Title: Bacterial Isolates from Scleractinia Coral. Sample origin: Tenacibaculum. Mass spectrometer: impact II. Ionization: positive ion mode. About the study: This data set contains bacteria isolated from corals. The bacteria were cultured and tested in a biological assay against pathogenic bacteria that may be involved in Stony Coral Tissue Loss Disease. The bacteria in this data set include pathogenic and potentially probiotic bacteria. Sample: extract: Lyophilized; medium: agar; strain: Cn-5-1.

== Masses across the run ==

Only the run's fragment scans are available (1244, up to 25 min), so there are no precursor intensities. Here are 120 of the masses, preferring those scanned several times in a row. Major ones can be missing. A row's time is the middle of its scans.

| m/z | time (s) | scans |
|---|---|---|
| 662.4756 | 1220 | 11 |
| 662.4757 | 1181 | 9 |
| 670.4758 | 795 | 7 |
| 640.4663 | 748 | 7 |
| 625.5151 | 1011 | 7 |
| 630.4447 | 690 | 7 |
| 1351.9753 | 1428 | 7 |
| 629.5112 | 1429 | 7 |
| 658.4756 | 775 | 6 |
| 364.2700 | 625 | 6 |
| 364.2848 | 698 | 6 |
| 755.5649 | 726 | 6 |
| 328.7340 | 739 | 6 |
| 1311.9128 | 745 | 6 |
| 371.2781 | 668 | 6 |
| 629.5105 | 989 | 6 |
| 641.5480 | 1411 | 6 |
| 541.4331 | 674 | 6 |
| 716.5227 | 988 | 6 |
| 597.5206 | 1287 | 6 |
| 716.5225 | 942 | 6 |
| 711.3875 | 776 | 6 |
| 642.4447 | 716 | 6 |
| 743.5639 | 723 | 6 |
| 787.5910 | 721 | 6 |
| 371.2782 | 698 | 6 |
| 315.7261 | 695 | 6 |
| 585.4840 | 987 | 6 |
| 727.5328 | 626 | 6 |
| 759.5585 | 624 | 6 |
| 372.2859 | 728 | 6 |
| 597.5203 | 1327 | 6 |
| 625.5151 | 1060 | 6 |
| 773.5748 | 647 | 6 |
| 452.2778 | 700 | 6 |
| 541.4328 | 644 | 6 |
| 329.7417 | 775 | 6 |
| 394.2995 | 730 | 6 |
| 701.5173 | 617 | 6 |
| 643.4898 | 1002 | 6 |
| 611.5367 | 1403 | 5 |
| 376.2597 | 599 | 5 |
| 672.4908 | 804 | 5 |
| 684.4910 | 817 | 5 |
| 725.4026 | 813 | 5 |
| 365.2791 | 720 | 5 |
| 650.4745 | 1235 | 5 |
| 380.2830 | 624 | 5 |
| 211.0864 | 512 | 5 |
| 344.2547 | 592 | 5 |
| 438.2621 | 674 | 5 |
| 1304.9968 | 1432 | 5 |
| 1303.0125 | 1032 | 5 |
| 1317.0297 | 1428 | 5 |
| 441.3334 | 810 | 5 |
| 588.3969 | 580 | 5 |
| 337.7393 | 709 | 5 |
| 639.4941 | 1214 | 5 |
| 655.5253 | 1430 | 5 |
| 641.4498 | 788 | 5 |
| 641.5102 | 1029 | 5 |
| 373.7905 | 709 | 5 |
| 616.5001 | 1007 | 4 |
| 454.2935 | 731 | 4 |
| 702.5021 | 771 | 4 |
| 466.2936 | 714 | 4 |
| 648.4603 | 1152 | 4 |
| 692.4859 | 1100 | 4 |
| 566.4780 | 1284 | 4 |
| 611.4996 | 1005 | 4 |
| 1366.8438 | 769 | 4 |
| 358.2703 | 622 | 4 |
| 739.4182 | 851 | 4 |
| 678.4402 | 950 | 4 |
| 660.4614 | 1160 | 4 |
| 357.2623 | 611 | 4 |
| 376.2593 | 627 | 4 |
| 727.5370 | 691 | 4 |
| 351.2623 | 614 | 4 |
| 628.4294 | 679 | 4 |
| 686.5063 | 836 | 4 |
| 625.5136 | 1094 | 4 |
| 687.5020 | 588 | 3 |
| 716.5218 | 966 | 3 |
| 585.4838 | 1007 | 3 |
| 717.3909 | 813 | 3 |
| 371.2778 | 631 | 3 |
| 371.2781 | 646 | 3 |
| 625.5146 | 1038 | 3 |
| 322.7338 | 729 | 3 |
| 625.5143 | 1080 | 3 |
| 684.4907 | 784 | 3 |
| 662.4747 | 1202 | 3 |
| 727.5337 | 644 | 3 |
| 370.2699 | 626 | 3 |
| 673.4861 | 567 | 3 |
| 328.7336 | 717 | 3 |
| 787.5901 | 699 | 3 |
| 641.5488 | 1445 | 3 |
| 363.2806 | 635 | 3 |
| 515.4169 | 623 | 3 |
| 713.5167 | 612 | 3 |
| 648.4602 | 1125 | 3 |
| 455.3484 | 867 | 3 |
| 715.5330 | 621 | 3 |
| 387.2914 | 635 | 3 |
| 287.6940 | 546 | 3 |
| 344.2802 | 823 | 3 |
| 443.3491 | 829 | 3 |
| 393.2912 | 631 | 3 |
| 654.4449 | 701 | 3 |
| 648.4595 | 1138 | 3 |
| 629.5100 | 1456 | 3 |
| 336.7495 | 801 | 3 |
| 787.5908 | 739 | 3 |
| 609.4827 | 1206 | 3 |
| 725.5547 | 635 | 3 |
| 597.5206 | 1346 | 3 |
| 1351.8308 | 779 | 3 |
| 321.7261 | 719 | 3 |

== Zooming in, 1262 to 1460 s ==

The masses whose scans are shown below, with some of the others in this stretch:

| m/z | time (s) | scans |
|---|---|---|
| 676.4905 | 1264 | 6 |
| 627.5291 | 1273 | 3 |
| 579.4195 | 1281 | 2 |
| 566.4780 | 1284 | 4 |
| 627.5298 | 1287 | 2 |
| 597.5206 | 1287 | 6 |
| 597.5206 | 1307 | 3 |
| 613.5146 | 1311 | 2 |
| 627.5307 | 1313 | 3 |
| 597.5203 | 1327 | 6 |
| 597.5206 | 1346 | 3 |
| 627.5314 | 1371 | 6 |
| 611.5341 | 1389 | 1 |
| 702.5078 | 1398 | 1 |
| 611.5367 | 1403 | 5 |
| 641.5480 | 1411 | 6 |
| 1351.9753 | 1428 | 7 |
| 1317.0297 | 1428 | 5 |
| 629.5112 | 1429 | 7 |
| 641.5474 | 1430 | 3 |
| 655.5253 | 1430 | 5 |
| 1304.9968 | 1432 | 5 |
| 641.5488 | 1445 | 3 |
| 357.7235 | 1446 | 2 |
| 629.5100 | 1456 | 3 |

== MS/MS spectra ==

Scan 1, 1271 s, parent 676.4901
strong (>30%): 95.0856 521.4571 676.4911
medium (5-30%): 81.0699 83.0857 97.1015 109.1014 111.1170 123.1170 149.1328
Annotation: The ion is C36H71NO8P+. Class: Glycerophospholipids.
Annotated peaks:
81.0699 = C6H9+
83.0857 = C6H11+
95.0856 = C7H11+
97.1015 = C7H13+
109.1014 = C8H13+
111.1170 = C8H15+
123.1170 = C9H15+
149.1328 = C11H17+
521.4571 = C33H61O4+
676.4911 = C36H71NO8P+ precursor

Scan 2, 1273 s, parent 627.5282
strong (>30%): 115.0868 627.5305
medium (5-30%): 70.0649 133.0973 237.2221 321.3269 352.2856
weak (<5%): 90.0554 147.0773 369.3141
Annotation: Tentative composition C36H71N2O6+. Class: Carboxylic acids and derivatives.
Annotated peaks:
70.0649 = C4H8N+
90.0554 = C3H8NO2+
115.0868 = C5H11N2O+
133.0973 = C5H13N2O2+
147.0773 = C5H11N2O3+
237.2221 = C16H29O+
321.3269 = C21H41N2+
352.2856 = C21H38NO3+
627.5305 = C36H71N2O6+ precursor

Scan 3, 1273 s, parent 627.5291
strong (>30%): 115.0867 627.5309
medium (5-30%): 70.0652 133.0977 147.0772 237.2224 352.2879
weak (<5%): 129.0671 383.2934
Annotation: Tentative composition C36H71N2O6+. Class: Carboxylic acids and derivatives.
Annotated peaks:
70.0652 = C4H8N+
115.0867 = C5H11N2O+
133.0977 = C5H13N2O2+
147.0772 = C5H11N2O3+
237.2224 = C16H29O+
627.5309 = C36H71N2O6+ precursor

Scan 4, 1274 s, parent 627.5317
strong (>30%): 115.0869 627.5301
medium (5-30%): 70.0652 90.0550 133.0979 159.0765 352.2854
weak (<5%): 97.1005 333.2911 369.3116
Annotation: Likely formula C36H70N2O6 ([M+H]+, ion C36H71N2O6+). Class: Carboxylic acids and derivatives.
Annotated peaks:
70.0652 = C4H8N+
90.0550 = C3H8NO2+
115.0869 = C5H11N2O+
133.0979 = C5H13N2O2+
159.0765 = C6H11N2O3+
333.2911 = C21H37N2O+
352.2854 = C21H38NO3+
627.5301 = C36H71N2O6+ precursor

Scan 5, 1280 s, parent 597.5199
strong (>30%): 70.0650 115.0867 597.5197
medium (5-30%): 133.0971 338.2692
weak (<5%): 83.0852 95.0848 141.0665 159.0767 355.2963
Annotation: Likely formula C35H68N2O5 ([M+H]+, ion C35H69N2O5+). Class: Carboxylic acids and derivatives.
Annotated peaks:
70.0650 = C4H8N+
115.0867 = C5H11N2O+
133.0971 = C5H13N2O2+
159.0767 = C6H11N2O3+
338.2692 = C20H36NO3+
355.2963 = C20H39N2O3+
597.5197 = C35H69N2O5+ precursor
Chance of each structure for C35H68N2O5 [M+H]+:
CCCCCCCCCCCCC(CC(=O)NC(CCCN)C(=O)O)OC(=O)CCCCCCCCCCCC(C)C (in silico) (0.10)
CC(C)CCCCCCCCCCCC(=O)OC(CCCCCCCCCC(C)C)CC(=O)NC(CCCN)C(=O)O (in silico) (0.05)
CCCCCCCCCCCCCCC(=O)OC(CCCCCCC)CCCCCCC(=O)NC(CCCN)C(=O)O (0.03)
5-amino-2-(9-undecanoyloxynonadecanoylamino)pentanoic acid, CCCCCCCCCCC(=O)OC(CCCCCCCCCC)CCCCCCCC(=O)NC(CCCN)C(=O)O (0.03)
something else (0.79)

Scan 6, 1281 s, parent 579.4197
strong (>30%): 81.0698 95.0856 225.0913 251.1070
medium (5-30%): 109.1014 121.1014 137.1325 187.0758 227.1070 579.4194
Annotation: Tentative composition C41H55O2+.
Annotated peaks:
81.0698 = C6H9+
95.0856 = C7H11+
109.1014 = C8H13+
121.1014 = C9H13+
137.1325 = C10H17+
187.0758 = C12H11O2+
225.0913 = C15H13O2+
227.1070 = C15H15O2+
251.1070 = C17H15O2+
579.4194 = C41H55O2+ precursor

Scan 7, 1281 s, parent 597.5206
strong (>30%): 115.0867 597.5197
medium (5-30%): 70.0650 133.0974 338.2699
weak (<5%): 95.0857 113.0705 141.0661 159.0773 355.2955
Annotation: Likely formula C35H68N2O5 ([M+H]+, ion C35H69N2O5+).
Annotated peaks:
70.0650 = C4H8N+
115.0867 = C5H11N2O+
133.0974 = C5H13N2O2+
338.2699 = C20H36NO3+
355.2955 = C20H39N2O3+
597.5197 = C35H69N2O5+ precursor
Chance of each structure for C35H68N2O5 [M+H]+:
CCCCCCCCCCCCC(CC(=O)NC(CCCN)C(=O)O)OC(=O)CCCCCCCCCCCC(C)C (in silico) (0.10)
CC(C)CCCCCCCCCCCC(=O)OC(CCCCCCCCCC(C)C)CC(=O)NC(CCCN)C(=O)O (in silico) (0.05)
CCCCCCCCCCCCCCC(=O)OC(CCCCCCC)CCCCCCC(=O)NC(CCCN)C(=O)O (0.03)
5-amino-2-(9-undecanoyloxynonadecanoylamino)pentanoic acid, CCCCCCCCCCC(=O)OC(CCCCCCCCCC)CCCCCCCC(=O)NC(CCCN)C(=O)O (0.03)
something else (0.79)

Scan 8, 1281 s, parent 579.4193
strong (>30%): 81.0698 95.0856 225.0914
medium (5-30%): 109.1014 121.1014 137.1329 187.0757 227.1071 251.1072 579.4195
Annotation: Tentative composition C41H55O2+.
Annotated peaks:
81.0698 = C6H9+
95.0856 = C7H11+
109.1014 = C8H13+
121.1014 = C9H13+
137.1329 = C10H17+
187.0757 = C12H11O2+
225.0914 = C15H13O2+
227.1071 = C15H15O2+
251.1072 = C17H15O2+
579.4195 = C41H55O2+ precursor

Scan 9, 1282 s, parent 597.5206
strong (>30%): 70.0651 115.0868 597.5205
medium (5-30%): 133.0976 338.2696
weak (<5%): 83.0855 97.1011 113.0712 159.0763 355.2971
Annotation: Likely formula C35H68N2O5 ([M+H]+, ion C35H69N2O5+). Class: Carboxylic acids and derivatives.
Annotated peaks:
70.0651 = C4H8N+
115.0868 = C5H11N2O+
133.0976 = C5H13N2O2+
159.0763 = C6H11N2O3+
338.2696 = C20H36NO3+
355.2971 = C20H39N2O3+
597.5205 = C35H69N2O5+ precursor
Chance of each structure for C35H68N2O5 [M+H]+:
CCCCCCCCCCCCC(CC(=O)NC(CCCN)C(=O)O)OC(=O)CCCCCCCCCCCC(C)C (in silico) (0.10)
CC(C)CCCCCCCCCCCC(=O)OC(CCCCCCCCCC(C)C)CC(=O)NC(CCCN)C(=O)O (in silico) (0.05)
CCCCCCCCCCCCCCC(=O)OC(CCCCCCC)CCCCCCC(=O)NC(CCCN)C(=O)O (0.03)
5-amino-2-(9-undecanoyloxynonadecanoylamino)pentanoic acid, CCCCCCCCCCC(=O)OC(CCCCCCCCCC)CCCCCCCC(=O)NC(CCCN)C(=O)O (0.03)
something else (0.79)

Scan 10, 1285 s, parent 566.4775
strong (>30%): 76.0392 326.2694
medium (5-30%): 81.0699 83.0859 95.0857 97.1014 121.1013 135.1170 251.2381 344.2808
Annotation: Likely formula C34H63NO5 ([M+H]+, ion C34H64NO5+). Class: Carboxylic acids and derivatives.
Annotated peaks:
76.0392 = C2H6NO2+
81.0699 = C6H9+
83.0859 = C6H11+
95.0857 = C7H11+
97.1014 = C7H13+
121.1013 = C9H13+
135.1170 = C10H15+
251.2381 = C17H31O+
326.2694 = C19H36NO3+
344.2808 = C19H38NO4+
Chance of each structure for C34H63NO5 [M+H]+:
CC(C)CCCCCCCC=CCCC(=O)OC(CCCCCCCCCCCC(C)C)CC(=O)NCC(=O)O (0.19)
CCCCCC=CCCCCCCCC(=O)OC(CCCCCCCC)CCCCCCCC(=O)NCC(=O)O (0.06)
something else (0.75)

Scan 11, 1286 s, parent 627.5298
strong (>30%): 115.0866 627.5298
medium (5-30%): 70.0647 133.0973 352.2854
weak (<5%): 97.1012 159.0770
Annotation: Tentative composition C36H71N2O6+.
Annotated peaks:
70.0647 = C4H8N+
115.0866 = C5H11N2O+
133.0973 = C5H13N2O2+
352.2854 = C21H38NO3+
627.5298 = C36H71N2O6+ precursor

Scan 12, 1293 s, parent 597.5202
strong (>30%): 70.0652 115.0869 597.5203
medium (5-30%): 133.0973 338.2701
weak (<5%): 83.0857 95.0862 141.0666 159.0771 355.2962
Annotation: Likely formula C35H68N2O5 ([M+H]+, ion C35H69N2O5+). Class: Carboxylic acids and derivatives.
Annotated peaks:
70.0652 = C4H8N+
115.0869 = C5H11N2O+
133.0973 = C5H13N2O2+
338.2701 = C20H36NO3+
355.2962 = C20H39N2O3+
597.5203 = C35H69N2O5+ precursor
Chance of each structure for C35H68N2O5 [M+H]+:
CCCCCCCCCCCCC(CC(=O)NC(CCCN)C(=O)O)OC(=O)CCCCCCCCCCCC(C)C (in silico) (0.10)
CC(C)CCCCCCCCCCCC(=O)OC(CCCCCCCCCC(C)C)CC(=O)NC(CCCN)C(=O)O (in silico) (0.05)
CCCCCCCCCCCCCCC(=O)OC(CCCCCCC)CCCCCCC(=O)NC(CCCN)C(=O)O (0.03)
5-amino-2-(9-undecanoyloxynonadecanoylamino)pentanoic acid, CCCCCCCCCCC(=O)OC(CCCCCCCCCC)CCCCCCCC(=O)NC(CCCN)C(=O)O (0.03)
something else (0.79)

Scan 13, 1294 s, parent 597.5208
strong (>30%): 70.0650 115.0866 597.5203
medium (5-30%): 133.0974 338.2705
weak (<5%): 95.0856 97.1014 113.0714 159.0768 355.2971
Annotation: Likely formula C35H68N2O5 ([M+H]+, ion C35H69N2O5+). Class: Carboxylic acids and derivatives.
Annotated peaks:
70.0650 = C4H8N+
115.0866 = C5H11N2O+
133.0974 = C5H13N2O2+
338.2705 = C20H36NO3+
597.5203 = C35H69N2O5+ precursor
Chance of each structure for C35H68N2O5 [M+H]+:
CCCCCCCCCCCCC(CC(=O)NC(CCCN)C(=O)O)OC(=O)CCCCCCCCCCCC(C)C (in silico) (0.10)
CC(C)CCCCCCCCCCCC(=O)OC(CCCCCCCCCC(C)C)CC(=O)NC(CCCN)C(=O)O (in silico) (0.05)
CCCCCCCCCCCCCCC(=O)OC(CCCCCCC)CCCCCCC(=O)NC(CCCN)C(=O)O (0.03)
5-amino-2-(9-undecanoyloxynonadecanoylamino)pentanoic acid, CCCCCCCCCCC(=O)OC(CCCCCCCCCC)CCCCCCCC(=O)NC(CCCN)C(=O)O (0.03)
something else (0.79)

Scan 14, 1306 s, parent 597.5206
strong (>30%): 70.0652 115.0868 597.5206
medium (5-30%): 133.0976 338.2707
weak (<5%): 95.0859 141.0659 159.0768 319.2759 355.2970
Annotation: Likely formula C35H68N2O5 ([M+H]+, ion C35H69N2O5+). Class: Carboxylic acids and derivatives.
Annotated peaks:
70.0652 = C4H8N+
115.0868 = C5H11N2O+
133.0976 = C5H13N2O2+
338.2707 = C20H36NO3+
355.2970 = C20H39N2O3+
597.5206 = C35H69N2O5+ precursor
Chance of each structure for C35H68N2O5 [M+H]+:
CCCCCCCCCCCCC(CC(=O)NC(CCCN)C(=O)O)OC(=O)CCCCCCCCCCCC(C)C (in silico) (0.10)
CC(C)CCCCCCCCCCCC(=O)OC(CCCCCCCCCC(C)C)CC(=O)NC(CCCN)C(=O)O (in silico) (0.05)
CCCCCCCCCCCCCCC(=O)OC(CCCCCCC)CCCCCCC(=O)NC(CCCN)C(=O)O (0.03)
5-amino-2-(9-undecanoyloxynonadecanoylamino)pentanoic acid, CCCCCCCCCCC(=O)OC(CCCCCCCCCC)CCCCCCCC(=O)NC(CCCN)C(=O)O (0.03)
something else (0.79)

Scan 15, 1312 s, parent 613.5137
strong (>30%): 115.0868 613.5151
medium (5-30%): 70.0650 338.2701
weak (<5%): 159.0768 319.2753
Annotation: Low-mass fragments fit 115.0868 C5H11N2O+, 70.0650 C4H8N+. Commonly read as 70.0650 (proline immonium), though other structures fit. Formula candidates: C35H69N2O6+ 0.36.

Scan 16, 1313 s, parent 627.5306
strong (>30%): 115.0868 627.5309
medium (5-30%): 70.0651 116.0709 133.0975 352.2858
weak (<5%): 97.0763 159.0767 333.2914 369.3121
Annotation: Likely formula C36H70N2O6 ([M+H]+, ion C36H71N2O6+). Class: Carboxylic acids and derivatives.
Annotated peaks:
70.0651 = C4H8N+
115.0868 = C5H11N2O+
116.0709 = C5H10NO2+
133.0975 = C5H13N2O2+
159.0767 = C6H11N2O3+
333.2914 = C21H37N2O+
352.2858 = C21H38NO3+
627.5309 = C36H71N2O6+ precursor

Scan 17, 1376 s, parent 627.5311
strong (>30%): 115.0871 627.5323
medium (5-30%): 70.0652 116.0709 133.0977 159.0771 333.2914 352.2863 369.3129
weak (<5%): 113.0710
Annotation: Likely formula C36H70N2O6 ([M+H]+, ion C36H71N2O6+). Class: Carboxylic acids and derivatives.
Annotated peaks:
70.0652 = C4H8N+
115.0871 = C5H11N2O+
116.0709 = C5H10NO2+
133.0977 = C5H13N2O2+
159.0771 = C6H11N2O3+
333.2914 = C21H37N2O+
352.2863 = C21H38NO3+
369.3129 = C21H41N2O3+
627.5323 = C36H71N2O6+ precursor

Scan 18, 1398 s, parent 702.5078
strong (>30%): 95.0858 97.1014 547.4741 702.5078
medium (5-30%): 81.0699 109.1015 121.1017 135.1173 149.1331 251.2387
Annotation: The ion is C38H73NO8P+. Class: Glycerophospholipids.
Annotated peaks:
81.0699 = C6H9+
95.0858 = C7H11+
97.1014 = C7H13+
109.1015 = C8H13+
121.1017 = C9H13+
135.1173 = C10H15+
149.1331 = C11H17+
547.4741 = C35H63O4+
702.5078 = C38H73NO8P+ precursor

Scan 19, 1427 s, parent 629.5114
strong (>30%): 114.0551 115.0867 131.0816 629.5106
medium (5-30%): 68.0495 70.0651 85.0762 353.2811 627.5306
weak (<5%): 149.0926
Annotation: Low-mass fragments fit 115.0867 C5H11N2O+, 114.0551 C5H8NO2+, 85.0762 C4H9N2+, 70.0651 C4H8N+, 68.0495 C4H6N+. Formula candidates: C35H69N2O7+ 0.20.

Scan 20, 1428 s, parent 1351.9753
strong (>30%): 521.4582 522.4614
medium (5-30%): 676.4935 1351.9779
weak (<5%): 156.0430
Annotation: The ion is C72H141N2O16P2+. This ion alone may not settle the call. Some main peaks are unassigned, so the spectrum may be mixed.

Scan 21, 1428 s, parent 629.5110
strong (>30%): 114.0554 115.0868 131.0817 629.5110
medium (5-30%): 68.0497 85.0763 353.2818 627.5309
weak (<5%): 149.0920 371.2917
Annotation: Tentative composition C35H69N2O7+.
Annotated peaks:
68.0497 = C4H6N+
85.0763 = C4H9N2+
114.0554 = C5H8NO2+
115.0868 = C5H11N2O+
131.0817 = C5H11N2O2+
149.0920 = C5H13N2O3+
353.2818 = C20H37N2O3+
371.2917 = C20H39N2O4+
629.5110 = C35H69N2O7+ precursor

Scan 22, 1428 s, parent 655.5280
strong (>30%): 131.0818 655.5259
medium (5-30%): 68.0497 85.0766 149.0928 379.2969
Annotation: Likely formula C37H70N2O7 ([M+H]+, ion C37H71N2O7+). A better scan would help confirm this.
Annotated peaks:
68.0497 = C4H6N+
85.0766 = C4H9N2+
131.0818 = C5H11N2O2+
149.0928 = C5H13N2O3+
379.2969 = C22H39N2O3+
655.5259 = C37H71N2O7+ precursor

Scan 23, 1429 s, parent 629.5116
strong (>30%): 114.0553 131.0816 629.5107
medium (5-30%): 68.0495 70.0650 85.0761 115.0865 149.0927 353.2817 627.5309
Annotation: Tentative composition C35H69N2O7+.
Annotated peaks:
68.0495 = C4H6N+
70.0650 = C4H8N+
85.0761 = C4H9N2+
114.0553 = C5H8NO2+
115.0865 = C5H11N2O+
131.0816 = C5H11N2O2+
149.0927 = C5H13N2O3+
353.2817 = C20H37N2O3+
629.5107 = C35H69N2O7+ precursor

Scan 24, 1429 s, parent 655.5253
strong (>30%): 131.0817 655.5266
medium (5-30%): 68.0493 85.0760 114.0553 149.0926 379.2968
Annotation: Likely formula C37H70N2O7 ([M+H]+, ion C37H71N2O7+).
Annotated peaks:
68.0493 = C4H6N+
85.0760 = C4H9N2+
114.0553 = C5H8NO2+
131.0817 = C5H11N2O2+
149.0926 = C5H13N2O3+
379.2968 = C22H39N2O3+
655.5266 = C37H71N2O7+ precursor

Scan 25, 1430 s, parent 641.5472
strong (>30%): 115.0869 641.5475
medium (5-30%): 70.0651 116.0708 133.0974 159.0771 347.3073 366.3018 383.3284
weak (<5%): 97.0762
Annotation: Likely formula C37H72N2O6 ([M+H]+, ion C37H73N2O6+).
Annotated peaks:
70.0651 = C4H8N+
115.0869 = C5H11N2O+
116.0708 = C5H10NO2+
133.0974 = C5H13N2O2+
159.0771 = C6H11N2O3+
347.3073 = C22H39N2O+
366.3018 = C22H40NO3+
383.3284 = C22H43N2O3+
641.5475 = C37H73N2O6+ precursor
Chance of each structure for C37H72N2O6 [M+H]+:
CC(C)CCCCCCCCCCCC(CC(=O)NC(CCCN)C(=O)O)OC(=O)CC(O)CCCCCCCCCC(C)C (in silico) (0.12)
CC(C)CCCCCCCCCCCC(O)CC(=O)NC(CCCN)C(=O)OC(CCCCCCCCCC(C)C)CC(=O)O (in silico) (0.04)
something else (0.84)

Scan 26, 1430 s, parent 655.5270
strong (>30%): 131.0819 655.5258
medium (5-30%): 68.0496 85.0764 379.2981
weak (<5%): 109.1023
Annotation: Likely formula C37H70N2O7 ([M+H]+, ion C37H71N2O7+). A better scan would help confirm this.
Annotated peaks:
68.0496 = C4H6N+
85.0764 = C4H9N2+
131.0819 = C5H11N2O2+
655.5258 = C37H71N2O7+ precursor

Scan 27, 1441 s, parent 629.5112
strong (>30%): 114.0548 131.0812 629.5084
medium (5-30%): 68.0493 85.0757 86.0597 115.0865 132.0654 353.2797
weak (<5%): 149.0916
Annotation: Tentative composition C35H69N2O7+.
Annotated peaks:
68.0493 = C4H6N+
85.0757 = C4H9N2+
86.0597 = C4H8NO+
114.0548 = C5H8NO2+
115.0865 = C5H11N2O+
131.0812 = C5H11N2O2+
132.0654 = C5H10NO3+
149.0916 = C5H13N2O3+
353.2797 = C20H37N2O3+
629.5084 = C35H69N2O7+ precursor

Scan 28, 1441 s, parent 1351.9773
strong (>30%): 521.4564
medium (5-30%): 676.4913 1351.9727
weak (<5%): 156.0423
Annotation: The ion is C72H141N2O16P2+. This ion alone may not settle the call. Some main peaks are unassigned, so the spectrum may be mixed.

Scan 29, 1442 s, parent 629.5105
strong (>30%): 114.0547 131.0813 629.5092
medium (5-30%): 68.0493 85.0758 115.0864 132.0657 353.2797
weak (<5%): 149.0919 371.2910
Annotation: Tentative composition C35H69N2O7+.
Annotated peaks:
68.0493 = C4H6N+
85.0758 = C4H9N2+
114.0547 = C5H8NO2+
115.0864 = C5H11N2O+
131.0813 = C5H11N2O2+
132.0657 = C5H10NO3+
149.0919 = C5H13N2O3+
353.2797 = C20H37N2O3+
371.2910 = C20H39N2O4+
629.5092 = C35H69N2O7+ precursor

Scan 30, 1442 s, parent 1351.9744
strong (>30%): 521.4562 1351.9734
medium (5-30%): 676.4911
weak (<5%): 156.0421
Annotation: Tentative composition C72H141N2O16P2+. This ion alone may not settle the call. Some main peaks are unassigned, so the spectrum may be mixed.

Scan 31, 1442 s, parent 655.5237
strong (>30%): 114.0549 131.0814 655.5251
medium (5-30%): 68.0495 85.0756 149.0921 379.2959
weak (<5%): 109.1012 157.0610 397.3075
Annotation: Likely formula C37H70N2O7 ([M+H]+, ion C37H71N2O7+). Class: Carboxylic acids and derivatives.
Annotated peaks:
68.0495 = C4H6N+
85.0756 = C4H9N2+
109.1012 = C8H13+
114.0549 = C5H8NO2+
131.0814 = C5H11N2O2+
149.0921 = C5H13N2O3+
379.2959 = C22H39N2O3+
655.5251 = C37H71N2O7+ precursor

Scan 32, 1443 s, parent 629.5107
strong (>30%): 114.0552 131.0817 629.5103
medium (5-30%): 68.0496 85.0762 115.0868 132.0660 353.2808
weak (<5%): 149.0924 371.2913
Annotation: Tentative composition C35H69N2O7+.
Annotated peaks:
68.0496 = C4H6N+
85.0762 = C4H9N2+
114.0552 = C5H8NO2+
115.0868 = C5H11N2O+
131.0817 = C5H11N2O2+
132.0660 = C5H10NO3+
149.0924 = C5H13N2O3+
353.2808 = C20H37N2O3+
371.2913 = C20H39N2O4+
629.5103 = C35H69N2O7+ precursor

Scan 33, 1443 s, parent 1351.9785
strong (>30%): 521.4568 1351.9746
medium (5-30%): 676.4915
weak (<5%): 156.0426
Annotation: Tentative composition C72H141N2O16P2+. This ion alone may not settle the call. Some main peaks are unassigned, so the spectrum may be mixed.

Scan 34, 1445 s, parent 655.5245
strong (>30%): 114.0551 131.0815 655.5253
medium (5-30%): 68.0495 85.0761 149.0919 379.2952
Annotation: Likely formula C37H70N2O7 ([M+H]+, ion C37H71N2O7+). Class: Carboxylic acids and derivatives.
Annotated peaks:
68.0495 = C4H6N+
85.0761 = C4H9N2+
114.0551 = C5H8NO2+
131.0815 = C5H11N2O2+
149.0919 = C5H13N2O3+
379.2952 = C22H39N2O3+
655.5253 = C37H71N2O7+ precursor

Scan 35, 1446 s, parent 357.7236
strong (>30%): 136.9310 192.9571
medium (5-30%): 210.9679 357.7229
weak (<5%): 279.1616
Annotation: Reads as inorganic or metal-containing ion.

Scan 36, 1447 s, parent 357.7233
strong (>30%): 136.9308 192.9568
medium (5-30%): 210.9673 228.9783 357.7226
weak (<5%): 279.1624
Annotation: Reads as inorganic or metal-containing ion.

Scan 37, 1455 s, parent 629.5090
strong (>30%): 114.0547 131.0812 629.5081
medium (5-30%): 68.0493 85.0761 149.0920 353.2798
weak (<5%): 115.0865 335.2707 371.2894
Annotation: Tentative composition C35H69N2O7+.
Annotated peaks:
68.0493 = C4H6N+
85.0761 = C4H9N2+
114.0547 = C5H8NO2+
115.0865 = C5H11N2O+
131.0812 = C5H11N2O2+
149.0920 = C5H13N2O3+
353.2798 = C20H37N2O3+
629.5081 = C35H69N2O7+ precursor

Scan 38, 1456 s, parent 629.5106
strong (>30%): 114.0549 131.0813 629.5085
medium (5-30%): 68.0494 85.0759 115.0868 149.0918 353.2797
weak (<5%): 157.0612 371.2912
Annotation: Tentative composition C35H69N2O7+.
Annotated peaks:
68.0494 = C4H6N+
85.0759 = C4H9N2+
114.0549 = C5H8NO2+
115.0868 = C5H11N2O+
131.0813 = C5H11N2O2+
149.0918 = C5H13N2O3+
353.2797 = C20H37N2O3+
629.5085 = C35H69N2O7+ precursor

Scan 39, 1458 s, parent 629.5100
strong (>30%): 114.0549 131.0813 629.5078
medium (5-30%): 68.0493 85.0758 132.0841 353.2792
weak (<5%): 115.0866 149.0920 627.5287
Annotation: Tentative composition C35H69N2O7+.
Annotated peaks:
68.0493 = C4H6N+
85.0758 = C4H9N2+
114.0549 = C5H8NO2+
115.0866 = C5H11N2O+
131.0813 = C5H11N2O2+
149.0920 = C5H13N2O3+
353.2792 = C20H37N2O3+
629.5078 = C35H69N2O7+ precursor

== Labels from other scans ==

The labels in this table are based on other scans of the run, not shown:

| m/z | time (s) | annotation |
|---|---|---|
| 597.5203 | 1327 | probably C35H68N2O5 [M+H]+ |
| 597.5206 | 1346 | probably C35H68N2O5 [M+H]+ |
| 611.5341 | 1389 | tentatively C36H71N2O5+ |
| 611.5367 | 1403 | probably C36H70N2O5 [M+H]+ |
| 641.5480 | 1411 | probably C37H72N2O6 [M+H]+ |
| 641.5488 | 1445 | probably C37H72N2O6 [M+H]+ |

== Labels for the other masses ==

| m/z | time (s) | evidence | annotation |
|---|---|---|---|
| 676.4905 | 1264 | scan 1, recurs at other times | C36H71NO8P+ (perhaps background, or a peak's tail) |
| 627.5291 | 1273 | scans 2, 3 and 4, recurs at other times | probably C36H70N2O6 [M+H]+ (perhaps background, or a peak's tail) |
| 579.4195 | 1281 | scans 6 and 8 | tentatively C41H55O2+ |
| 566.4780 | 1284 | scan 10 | probably C34H63NO5 [M+H]+ |
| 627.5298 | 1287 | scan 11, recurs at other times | tentatively C36H71N2O6+ (perhaps background, or a peak's tail) |
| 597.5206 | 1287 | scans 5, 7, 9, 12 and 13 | probably C35H68N2O5 [M+H]+ |
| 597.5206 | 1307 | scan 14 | probably C35H68N2O5 [M+H]+ |
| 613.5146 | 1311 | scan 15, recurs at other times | unlabelled (perhaps background, or a peak's tail) |
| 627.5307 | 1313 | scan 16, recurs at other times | probably C36H70N2O6 [M+H]+ (perhaps background, or a peak's tail) |
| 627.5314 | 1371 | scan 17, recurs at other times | probably C36H70N2O6 [M+H]+ (perhaps background, or a peak's tail) |
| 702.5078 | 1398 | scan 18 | C38H73NO8P+ |
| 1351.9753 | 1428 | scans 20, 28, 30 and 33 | probably C72H141N2O16P2+ (the spectrum may be mixed) |
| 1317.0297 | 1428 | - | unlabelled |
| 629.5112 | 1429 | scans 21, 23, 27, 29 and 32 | tentatively C35H69N2O7+ |
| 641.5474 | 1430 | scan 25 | probably C37H72N2O6 [M+H]+ |
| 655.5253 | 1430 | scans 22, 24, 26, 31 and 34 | probably C37H70N2O7 [M+H]+ |
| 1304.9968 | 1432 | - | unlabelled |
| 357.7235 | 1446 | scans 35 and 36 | probably an inorganic or metal-containing ion |
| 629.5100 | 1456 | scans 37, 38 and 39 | tentatively C35H69N2O7+ |